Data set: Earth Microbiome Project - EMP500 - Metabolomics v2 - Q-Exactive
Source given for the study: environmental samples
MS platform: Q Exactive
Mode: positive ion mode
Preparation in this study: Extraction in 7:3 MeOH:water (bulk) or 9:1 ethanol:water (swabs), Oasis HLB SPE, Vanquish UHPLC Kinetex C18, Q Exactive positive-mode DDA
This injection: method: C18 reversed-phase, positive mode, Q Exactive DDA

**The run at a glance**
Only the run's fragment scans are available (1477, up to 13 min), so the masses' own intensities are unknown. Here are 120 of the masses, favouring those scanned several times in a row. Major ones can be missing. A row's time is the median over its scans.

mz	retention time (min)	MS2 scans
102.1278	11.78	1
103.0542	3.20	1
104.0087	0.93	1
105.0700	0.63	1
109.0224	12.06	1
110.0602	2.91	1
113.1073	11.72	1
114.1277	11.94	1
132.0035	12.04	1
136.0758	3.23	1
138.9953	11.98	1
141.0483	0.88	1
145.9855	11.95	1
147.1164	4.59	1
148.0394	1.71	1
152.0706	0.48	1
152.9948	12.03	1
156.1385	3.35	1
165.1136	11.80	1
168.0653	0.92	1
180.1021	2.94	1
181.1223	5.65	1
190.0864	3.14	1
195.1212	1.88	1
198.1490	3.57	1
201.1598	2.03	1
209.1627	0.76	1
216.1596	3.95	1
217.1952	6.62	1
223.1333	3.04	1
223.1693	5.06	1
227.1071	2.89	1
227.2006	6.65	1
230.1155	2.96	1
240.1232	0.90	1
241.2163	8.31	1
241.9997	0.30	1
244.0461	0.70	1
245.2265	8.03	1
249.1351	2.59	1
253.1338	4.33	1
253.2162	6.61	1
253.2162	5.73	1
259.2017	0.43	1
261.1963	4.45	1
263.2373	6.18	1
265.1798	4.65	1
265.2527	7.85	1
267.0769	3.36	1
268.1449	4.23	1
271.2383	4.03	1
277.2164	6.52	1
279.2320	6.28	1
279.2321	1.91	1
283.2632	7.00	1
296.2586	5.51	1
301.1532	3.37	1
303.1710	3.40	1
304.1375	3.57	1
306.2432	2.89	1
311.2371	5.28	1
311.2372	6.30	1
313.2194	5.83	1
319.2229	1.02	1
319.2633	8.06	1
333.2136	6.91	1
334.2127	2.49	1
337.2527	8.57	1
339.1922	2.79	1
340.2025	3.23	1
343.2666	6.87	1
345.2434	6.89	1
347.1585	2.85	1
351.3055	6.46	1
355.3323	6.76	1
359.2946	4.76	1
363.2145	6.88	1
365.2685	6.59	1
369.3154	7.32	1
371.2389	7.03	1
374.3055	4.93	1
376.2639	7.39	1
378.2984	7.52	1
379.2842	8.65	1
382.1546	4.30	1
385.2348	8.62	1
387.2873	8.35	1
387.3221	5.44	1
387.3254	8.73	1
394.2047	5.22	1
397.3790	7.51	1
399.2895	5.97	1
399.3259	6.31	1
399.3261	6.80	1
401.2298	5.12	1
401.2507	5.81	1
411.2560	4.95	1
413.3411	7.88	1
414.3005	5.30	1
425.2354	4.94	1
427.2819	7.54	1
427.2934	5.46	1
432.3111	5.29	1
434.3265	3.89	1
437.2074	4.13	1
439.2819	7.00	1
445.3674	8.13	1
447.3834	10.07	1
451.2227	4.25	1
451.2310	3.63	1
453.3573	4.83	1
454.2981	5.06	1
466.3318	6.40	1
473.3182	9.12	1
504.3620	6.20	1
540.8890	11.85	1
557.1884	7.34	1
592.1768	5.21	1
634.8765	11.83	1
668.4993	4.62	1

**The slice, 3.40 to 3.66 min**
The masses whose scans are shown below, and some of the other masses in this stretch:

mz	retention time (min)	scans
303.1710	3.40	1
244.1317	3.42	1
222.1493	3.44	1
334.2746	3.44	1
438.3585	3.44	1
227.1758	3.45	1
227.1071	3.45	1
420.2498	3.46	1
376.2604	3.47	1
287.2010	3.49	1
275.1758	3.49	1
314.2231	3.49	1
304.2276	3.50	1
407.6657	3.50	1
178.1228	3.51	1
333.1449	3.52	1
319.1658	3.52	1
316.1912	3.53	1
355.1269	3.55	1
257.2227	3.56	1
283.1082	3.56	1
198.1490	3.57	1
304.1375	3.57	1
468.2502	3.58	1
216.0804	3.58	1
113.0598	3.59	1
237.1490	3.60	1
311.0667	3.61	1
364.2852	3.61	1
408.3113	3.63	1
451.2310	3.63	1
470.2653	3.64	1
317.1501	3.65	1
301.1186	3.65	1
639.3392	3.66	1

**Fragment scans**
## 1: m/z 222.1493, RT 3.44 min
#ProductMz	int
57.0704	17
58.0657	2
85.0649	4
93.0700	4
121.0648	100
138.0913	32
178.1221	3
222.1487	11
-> Neutral formula C13H19NO2 ([M+H]+); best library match C5:0 Tyramine, SMILES CCCCC(=O)NCCc1ccc(O)cc1.
Assigned peaks: 222.1487 precursor; 138.0913 C8H12NO+ from *NCCc1ccc(O)cc1; 121.0648 C8H9O+ from *CCc1ccc(O)cc1; 93.0700 C7H9+ loss of C6H11NO2; 85.0649 C5H9O+ from *C(=O)CCCC; 57.0704 C4H9+ from *CCCC

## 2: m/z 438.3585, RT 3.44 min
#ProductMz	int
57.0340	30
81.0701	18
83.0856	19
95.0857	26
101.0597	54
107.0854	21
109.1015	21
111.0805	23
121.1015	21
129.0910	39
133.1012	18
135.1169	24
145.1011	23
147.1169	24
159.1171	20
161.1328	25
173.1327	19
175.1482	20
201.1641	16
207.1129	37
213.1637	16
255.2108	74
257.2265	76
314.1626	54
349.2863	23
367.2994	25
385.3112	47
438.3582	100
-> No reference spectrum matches. No formula scored well. Low-mass fragments fit 173.1327 C13H17+, 161.1328 C12H17+, 159.1171 C12H15+, 145.1011 C11H13+, 129.0910 C7H13O2+, 111.0805 C7H11O+, 109.1015 C8H13+, 107.0854 C8H11+, 101.0597 C5H9O2+, 95.0857 C7H11+, 83.0856 C6H11+, 81.0701 C6H9+, 57.0340 C3H5O+.

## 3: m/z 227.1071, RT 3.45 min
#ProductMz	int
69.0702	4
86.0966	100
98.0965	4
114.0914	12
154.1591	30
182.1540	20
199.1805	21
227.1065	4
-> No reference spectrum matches. No formula scored well. Low-mass fragments fit 86.0966 C5H12N+.

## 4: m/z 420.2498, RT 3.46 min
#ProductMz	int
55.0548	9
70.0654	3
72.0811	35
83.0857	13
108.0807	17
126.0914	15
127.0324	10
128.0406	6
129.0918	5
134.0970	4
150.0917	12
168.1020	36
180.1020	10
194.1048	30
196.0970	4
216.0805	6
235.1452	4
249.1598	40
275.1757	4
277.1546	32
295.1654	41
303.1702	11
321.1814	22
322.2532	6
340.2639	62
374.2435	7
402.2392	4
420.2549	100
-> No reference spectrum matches. No formula scored well. Precursor loses CH2O2 to 374.2435. Low-mass fragments fit 168.1020 C9H14NO2+, 150.0917 C9H12NO+, 134.0970 C9H12N+, 126.0914 C7H12NO+, 108.0807 C7H10N+, 83.0857 C6H11+, 72.0811 C4H10N+, 70.0654 C4H8N+, 55.0548 C4H7+.

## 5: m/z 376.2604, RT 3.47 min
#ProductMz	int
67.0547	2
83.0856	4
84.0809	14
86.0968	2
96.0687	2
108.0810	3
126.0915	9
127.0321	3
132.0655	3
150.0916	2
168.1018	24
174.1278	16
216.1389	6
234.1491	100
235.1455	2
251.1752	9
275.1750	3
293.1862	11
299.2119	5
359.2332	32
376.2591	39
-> C21H34N3O3+; most likely C21H33N3O3 as [M+H]+. No structure assigned. (p = 0.93).
Assigned peaks: 376.2591 precursor; 359.2332 C21H31N2O3+ loss of NH3; 299.2119 C19H27N2O+ loss of C2H7NO2; 293.1862 C16H25N2O3+ loss of C5H9N; 251.1752 C14H23N2O2+ loss of C7H11NO; 234.1491 C14H20NO2+ loss of C7H14N2O; 216.1389 C14H18NO+ loss of C7H16N2O2; 174.1278 C12H16N+; 168.1018 C9H14NO2+; 126.0915 C7H12NO+; 84.0809 C5H10N+

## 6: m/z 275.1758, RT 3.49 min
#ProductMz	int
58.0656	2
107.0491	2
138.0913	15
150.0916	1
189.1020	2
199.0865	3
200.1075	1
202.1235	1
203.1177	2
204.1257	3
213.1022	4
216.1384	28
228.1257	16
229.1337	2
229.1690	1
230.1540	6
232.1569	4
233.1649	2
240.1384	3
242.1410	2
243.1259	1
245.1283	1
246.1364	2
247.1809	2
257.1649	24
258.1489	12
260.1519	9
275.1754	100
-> Composition C16H23N2O2+; not identified further. (p = 0.99).
Assigned peaks: 275.1754 precursor; 260.1519 C15H20N2O2+•; 258.1489 C16H20NO2+ loss of NH3; 257.1649 C16H21N2O+ loss of H2O; 247.1809 C15H23N2O+ loss of CO; 245.1283 C14H17N2O2+ loss of C2H6; 240.1384 C16H18NO+ loss of H2O + NH3; 233.1649 C14H21N2O+ loss of C2H2O; 232.1569 C14H20N2O+•; 230.1540 C15H20NO+ loss of CH3NO; 229.1337 C14H17N2O+ loss of C2H6O; 228.1257 C14H16N2O+•; 216.1384 C14H18NO+ loss of C2H5NO; 213.1022 C13H13N2O+; 204.1257 C12H16N2O+•; 203.1177 C12H15N2O+ loss of C4H8O; 200.1075 C13H14NO+ loss of C3H9NO; 189.1020 C11H13N2O+ loss of C5H10O; 150.0916 C9H12NO+ loss of C7H11NO; 138.0913 C8H12NO+ loss of C8H11NO; 107.0491 C7H7O+ loss of C9H16N2O; 58.0656 C3H8N+

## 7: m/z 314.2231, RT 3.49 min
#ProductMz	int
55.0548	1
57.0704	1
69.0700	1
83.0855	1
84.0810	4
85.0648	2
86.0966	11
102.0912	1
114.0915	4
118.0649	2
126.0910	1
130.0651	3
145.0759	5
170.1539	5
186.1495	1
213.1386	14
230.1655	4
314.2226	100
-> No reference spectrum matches. Ranked ion formulas (unconfirmed): C19H28N3O+, score 0.89. If right, neutral C19H27N3O, [M+H]+. If C19H28N3O+: assigned ions: 230.1655 C14H20N3+, 213.1386 C14H17N2+, 170.1539 C10H20NO+, 145.0759 C9H9N2+, 130.0651 C9H8N+, 126.0910 C7H12NO+, 118.0649 C8H8N+, 114.0915 C6H12NO+, 102.0912 C5H12NO+, 86.0966 C5H12N+, 85.0648 C5H9O+, 84.0810 C5H10N+, 69.0700 C5H9+, 57.0704 C4H9+.

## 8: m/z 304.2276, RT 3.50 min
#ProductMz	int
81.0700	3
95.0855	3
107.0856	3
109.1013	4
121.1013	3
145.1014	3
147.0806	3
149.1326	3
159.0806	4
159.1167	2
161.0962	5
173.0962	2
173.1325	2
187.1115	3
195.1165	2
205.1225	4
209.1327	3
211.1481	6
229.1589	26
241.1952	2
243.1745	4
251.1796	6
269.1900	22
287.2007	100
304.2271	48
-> Composition C19H30NO2+; not identified further. (p = 1.00).
Assigned peaks: 304.2271 precursor; 287.2007 C19H27O2+ loss of NH3; 269.1900 C19H25O+ loss of H2O + NH3; 251.1796 C19H23+ loss of 2 H2O + NH3; 243.1745 C17H23O+ loss of C2H7NO; 229.1589 C16H21O+ loss of C3H9NO; 211.1481 C16H19+; 161.0962 C11H13O+ loss of C8H17NO; 109.1013 C8H13+ loss of C11H17NO2

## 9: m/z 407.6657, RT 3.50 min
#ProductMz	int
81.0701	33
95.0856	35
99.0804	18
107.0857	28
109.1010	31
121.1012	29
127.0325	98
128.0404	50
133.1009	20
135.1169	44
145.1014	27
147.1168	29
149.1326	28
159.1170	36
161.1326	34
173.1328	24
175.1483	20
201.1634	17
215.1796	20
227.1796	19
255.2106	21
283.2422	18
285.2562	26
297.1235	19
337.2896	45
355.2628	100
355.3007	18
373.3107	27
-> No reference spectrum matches. No formula scored well. Low-mass fragments fit 173.1328 C13H17+, 161.1326 C12H17+, 159.1170 C12H15+, 149.1326 C11H17+, 145.1014 C11H13+, 109.1010 C8H13+, 107.0857 C8H11+, 99.0804 C6H11O+, 95.0856 C7H11+, 81.0701 C6H9+.

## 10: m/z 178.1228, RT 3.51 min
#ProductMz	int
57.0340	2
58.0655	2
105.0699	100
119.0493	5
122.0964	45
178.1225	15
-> [M+H]+ of C11H15NO, probably N-Phenethylpropionamide, CCC(=O)NCCc1ccccc1. (p = 0.77). Class: Benzene and substituted derivatives.
Assigned peaks: 178.1225 precursor; 122.0964 C8H12N+ from *NCCc1ccccc1; 119.0493 C8H7O+ loss of C3H9N; 105.0699 C8H9+ from *CCc1ccccc1
Structure candidates for C11H15NO [M+H]+, most likely first: N-Phenethylpropionamide, CCC(=O)NCCc1ccccc1 (77%); something else (23%)

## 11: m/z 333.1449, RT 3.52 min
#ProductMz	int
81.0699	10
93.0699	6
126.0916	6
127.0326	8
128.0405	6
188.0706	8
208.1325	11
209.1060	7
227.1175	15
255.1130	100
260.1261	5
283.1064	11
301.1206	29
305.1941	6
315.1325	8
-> Best ion formula, uncertain: C17H21N2O5+. (p = 0.84).
Assigned peaks: 255.1130 C15H15N2O2+ loss of C2H6O3; 227.1175 C14H15N2O+ loss of C3H6O4; 208.1325 C12H18NO2+ loss of C5H3NO3; 188.0706 C11H10NO2+ loss of C6H11NO3; 126.0916 C7H12NO+; 93.0699 C7H9+; 81.0699 C6H9+
Structure candidates for C17H20N2O5 [M+H]+, most likely first: COC(=O)C1C(c2ccc(OC)cc2)c2c([nH][nH]c2=O)CC1(C)O (13%); COC(=O)C1C(c2cccc(OC)c2)c2c([nH][nH]c2=O)CC1(C)O (4%); something else (83%)

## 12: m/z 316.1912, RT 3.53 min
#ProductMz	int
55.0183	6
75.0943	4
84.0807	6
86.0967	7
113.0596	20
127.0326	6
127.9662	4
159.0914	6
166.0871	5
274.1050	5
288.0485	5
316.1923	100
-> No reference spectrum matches. No formula scored well. Low-mass fragments fit 113.0596 C6H9O2+, 86.0967 C5H12N+, 84.0807 C5H10N+, 55.0183 C3H3O+.

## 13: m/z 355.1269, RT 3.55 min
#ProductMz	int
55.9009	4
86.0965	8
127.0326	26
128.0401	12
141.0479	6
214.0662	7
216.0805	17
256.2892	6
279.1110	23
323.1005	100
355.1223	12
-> Best ion formula, uncertain: C17H20N2NaO5+. This ion alone may not settle the call. (p = 0.82).
Assigned peaks: 323.1005 C16H16N2NaO4+ loss of CH4O; 279.1110 C15H16N2NaO2+ loss of C2H4O3; 216.0805 C16H10N+; 86.0965 C5H12N+

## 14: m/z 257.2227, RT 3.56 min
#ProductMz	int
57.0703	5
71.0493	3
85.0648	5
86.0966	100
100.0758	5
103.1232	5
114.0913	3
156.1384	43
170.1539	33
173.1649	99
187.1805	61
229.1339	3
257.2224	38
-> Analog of C4:0 N,N-diacyl cadaverine (CCCC(=O)NCCCCCNC(=O)CCC); mass difference +14.0157, +CH2. Formula C14H28N2O2, [M+H]+. The link is tentative.
Assigned peaks: 257.2224 precursor; 187.1805 C10H23N2O+ loss of C4H6O; 173.1649 C9H21N2O+ loss of C5H8O; 170.1539 C10H20NO+ loss of C4H9NO; 156.1384 C9H18NO+ loss of C5H11NO; 114.0913 C6H12NO+ loss of C8H17NO; 103.1232 C5H15N2+ loss of C9H14O2; 100.0758 C5H10NO+ loss of C9H19NO; 86.0966 C5H12N+ loss of C9H17NO2; 85.0648 C5H9O+ loss of C9H20N2O; 71.0493 C4H7O+ loss of C10H22N2O

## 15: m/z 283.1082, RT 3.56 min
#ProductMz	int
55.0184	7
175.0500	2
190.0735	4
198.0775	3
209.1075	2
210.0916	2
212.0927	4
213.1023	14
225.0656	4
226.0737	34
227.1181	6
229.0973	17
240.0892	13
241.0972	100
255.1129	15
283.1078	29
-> Best ion formula, uncertain: C16H15N2O3+. This ion alone may not settle the call. (p = 0.75).
Assigned peaks: 283.1078 precursor; 255.1129 C15H15N2O2+ loss of CO; 241.0972 C14H13N2O2+ loss of C2H2O; 240.0892 C14H12N2O2+•; 229.0973 C13H13N2O2+ loss of C3H2O; 227.1181 C14H15N2O+ loss of C2O2; 226.0737 C13H10N2O2+•; 225.0656 C13H9N2O2+ loss of C3H6O; 213.1023 C13H13N2O+ loss of C3H2O2; 55.0184 C3H3O+

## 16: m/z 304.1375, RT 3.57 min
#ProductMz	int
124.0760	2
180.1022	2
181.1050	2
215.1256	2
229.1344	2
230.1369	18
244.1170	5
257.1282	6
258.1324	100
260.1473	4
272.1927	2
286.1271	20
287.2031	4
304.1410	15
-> Composition C16H19N2O4+; not identified further. What was isolated is the M+1 isotope of that ion.

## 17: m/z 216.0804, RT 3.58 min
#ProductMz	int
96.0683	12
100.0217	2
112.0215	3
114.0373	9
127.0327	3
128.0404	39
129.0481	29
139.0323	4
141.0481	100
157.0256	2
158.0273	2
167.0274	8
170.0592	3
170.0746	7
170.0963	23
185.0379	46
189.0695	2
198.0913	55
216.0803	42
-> [M+H]+ of C8H13N3O2S; best candidate, uncertain: Ovothiol B, CNC(Cc1c(S)ncn1C)C(=O)O. (p = 0.54). Class: Carboxylic acids and derivatives.
Assigned peaks: 216.0803 precursor; 185.0379 C7H9N2O2S+ loss of CH5N; 170.0746 C7H12N3S+ loss of CH2O2; 167.0274 C7H7N2OS+; 141.0481 C6H9N2S+ loss of C2H5NO2; 139.0323 C6H7N2S+ loss of C2H7NO2; 129.0481 C5H9N2S+ loss of C3H5NO2; 114.0373 C5H8NS+ loss of C3H6N2O2
Structure candidates for C8H13N3O2S [M+H]+, most likely first: Ovothiol B, CNC(Cc1c(S)ncn1C)C(=O)O (54%); something else (46%)

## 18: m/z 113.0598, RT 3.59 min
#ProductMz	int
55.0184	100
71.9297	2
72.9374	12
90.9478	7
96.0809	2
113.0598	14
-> Composition C6H9O2+; not identified further. This scan alone may not settle the call. (p = 0.97).
Assigned peaks: 113.0598 precursor; 55.0184 C3H3O+ loss of C3H6O
Structure candidates for C6H10O3 [M+H-H2O]+, most likely first: 2-hydroxypropyl prop-2-enoate, C=CC(=O)OCC(C)O (8%); 3-hydroxypropyl prop-2-enoate, C=CC(=O)OCCCO (3%); something else (89%)

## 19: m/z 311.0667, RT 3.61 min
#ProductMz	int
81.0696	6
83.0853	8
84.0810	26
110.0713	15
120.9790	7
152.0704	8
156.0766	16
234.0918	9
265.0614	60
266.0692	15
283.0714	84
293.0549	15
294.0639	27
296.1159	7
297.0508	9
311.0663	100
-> C16H11N2O5+; most likely C16H10N2O5 as [M+H]+. No structure assigned. (p = 0.80).
Assigned peaks: 311.0663 precursor; 297.0508 C15H9N2O5+ loss of CH2; 294.0639 C16H10N2O4+•; 293.0549 C16H9N2O4+ loss of H2O; 283.0714 C15H11N2O4+ loss of CO; 266.0692 C15H10N2O3+•; 265.0614 C15H9N2O3+ loss of CH2O2

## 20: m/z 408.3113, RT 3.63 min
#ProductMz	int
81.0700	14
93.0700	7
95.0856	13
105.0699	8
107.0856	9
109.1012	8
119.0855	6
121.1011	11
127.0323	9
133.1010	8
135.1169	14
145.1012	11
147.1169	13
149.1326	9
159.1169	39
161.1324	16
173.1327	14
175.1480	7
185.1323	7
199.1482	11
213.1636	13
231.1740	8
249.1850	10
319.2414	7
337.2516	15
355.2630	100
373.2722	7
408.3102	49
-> Tentatively 7alpha-hydroxy-3-oxo-5beta-cholan-24-oate, CC(CCC(=O)O)C1CCC2C3C(O)CC4CC(=O)CCC4(C)C3CCC12C or a related isomer (C24H38O4, [M+NH4]+). (p = 0.65). Class: Steroids and steroid derivatives.
Assigned peaks: 408.3102 precursor; 355.2630 C24H35O2+ loss of 2 H2O + NH3; 319.2414 C24H31+; 249.1850 C16H25O2+ loss of C8H17NO2; 231.1740 C16H23O+ loss of C8H19NO3; 213.1636 C16H21+; 199.1482 C15H19+; 185.1323 C14H17+; 175.1480 C13H19+; 173.1327 C13H17+; 161.1324 C12H17+; 159.1169 C12H15+; 149.1326 C11H17+; 145.1012 C11H13+; 119.0855 C9H11+; 109.1012 C8H13+; 107.0856 C8H11+; 105.0699 C8H9+; 95.0856 C7H11+; 93.0700 C7H9+; 81.0700 C6H9+

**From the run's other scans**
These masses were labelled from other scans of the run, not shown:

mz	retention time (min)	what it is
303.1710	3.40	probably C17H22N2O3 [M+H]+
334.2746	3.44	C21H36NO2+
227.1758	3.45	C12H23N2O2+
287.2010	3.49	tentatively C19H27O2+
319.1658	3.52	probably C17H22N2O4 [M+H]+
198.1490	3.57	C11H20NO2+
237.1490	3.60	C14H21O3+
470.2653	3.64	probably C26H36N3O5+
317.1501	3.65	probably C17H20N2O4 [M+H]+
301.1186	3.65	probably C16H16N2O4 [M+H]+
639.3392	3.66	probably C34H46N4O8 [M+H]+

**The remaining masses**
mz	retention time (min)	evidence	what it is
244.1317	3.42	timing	probably [M+Na]+ of the molecule that gives 222.1493 (putatively C5:0 Tyramine)
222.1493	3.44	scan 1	putatively C5:0 Tyramine, C13H19NO2 [M+H]+
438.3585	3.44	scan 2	unknown
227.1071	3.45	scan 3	unknown
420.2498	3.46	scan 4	unknown
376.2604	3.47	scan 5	probably C21H33N3O3 [M+H]+
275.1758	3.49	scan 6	C16H23N2O2+
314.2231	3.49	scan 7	unknown
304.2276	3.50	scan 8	C19H30NO2+
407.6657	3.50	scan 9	unknown
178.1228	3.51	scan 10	likely N-Phenethylpropionamide, C11H15NO [M+H]+
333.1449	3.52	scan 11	tentatively C17H21N2O5+
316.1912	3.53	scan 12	unknown
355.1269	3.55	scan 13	tentatively C17H20N2NaO5+
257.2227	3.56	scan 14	probably C14H28N2O2 [M+H]+
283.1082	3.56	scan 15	tentatively C16H15N2O3+
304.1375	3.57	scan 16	perhaps an isotope peak of C16H19N2O4+
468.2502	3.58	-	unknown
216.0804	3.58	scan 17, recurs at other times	tentatively Ovothiol B, C8H13N3O2S [M+H]+ (perhaps background, or a peak's tail)
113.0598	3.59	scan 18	probably C6H9O2+
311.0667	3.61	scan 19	probably C16H10N2O5 [M+H]+
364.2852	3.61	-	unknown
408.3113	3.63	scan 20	tentatively 7alpha-hydroxy-3-oxo-5beta-cholan-24-oate or an isomer, C24H38O4 [M+NH4]+
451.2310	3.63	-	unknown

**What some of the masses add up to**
- At 3.44 min, 2 masses probably come from one molecule, putatively C5:0 Tyramine (C13H19NO2): 222.1493 [M+H]+ and 244.1317 [M+Na]+.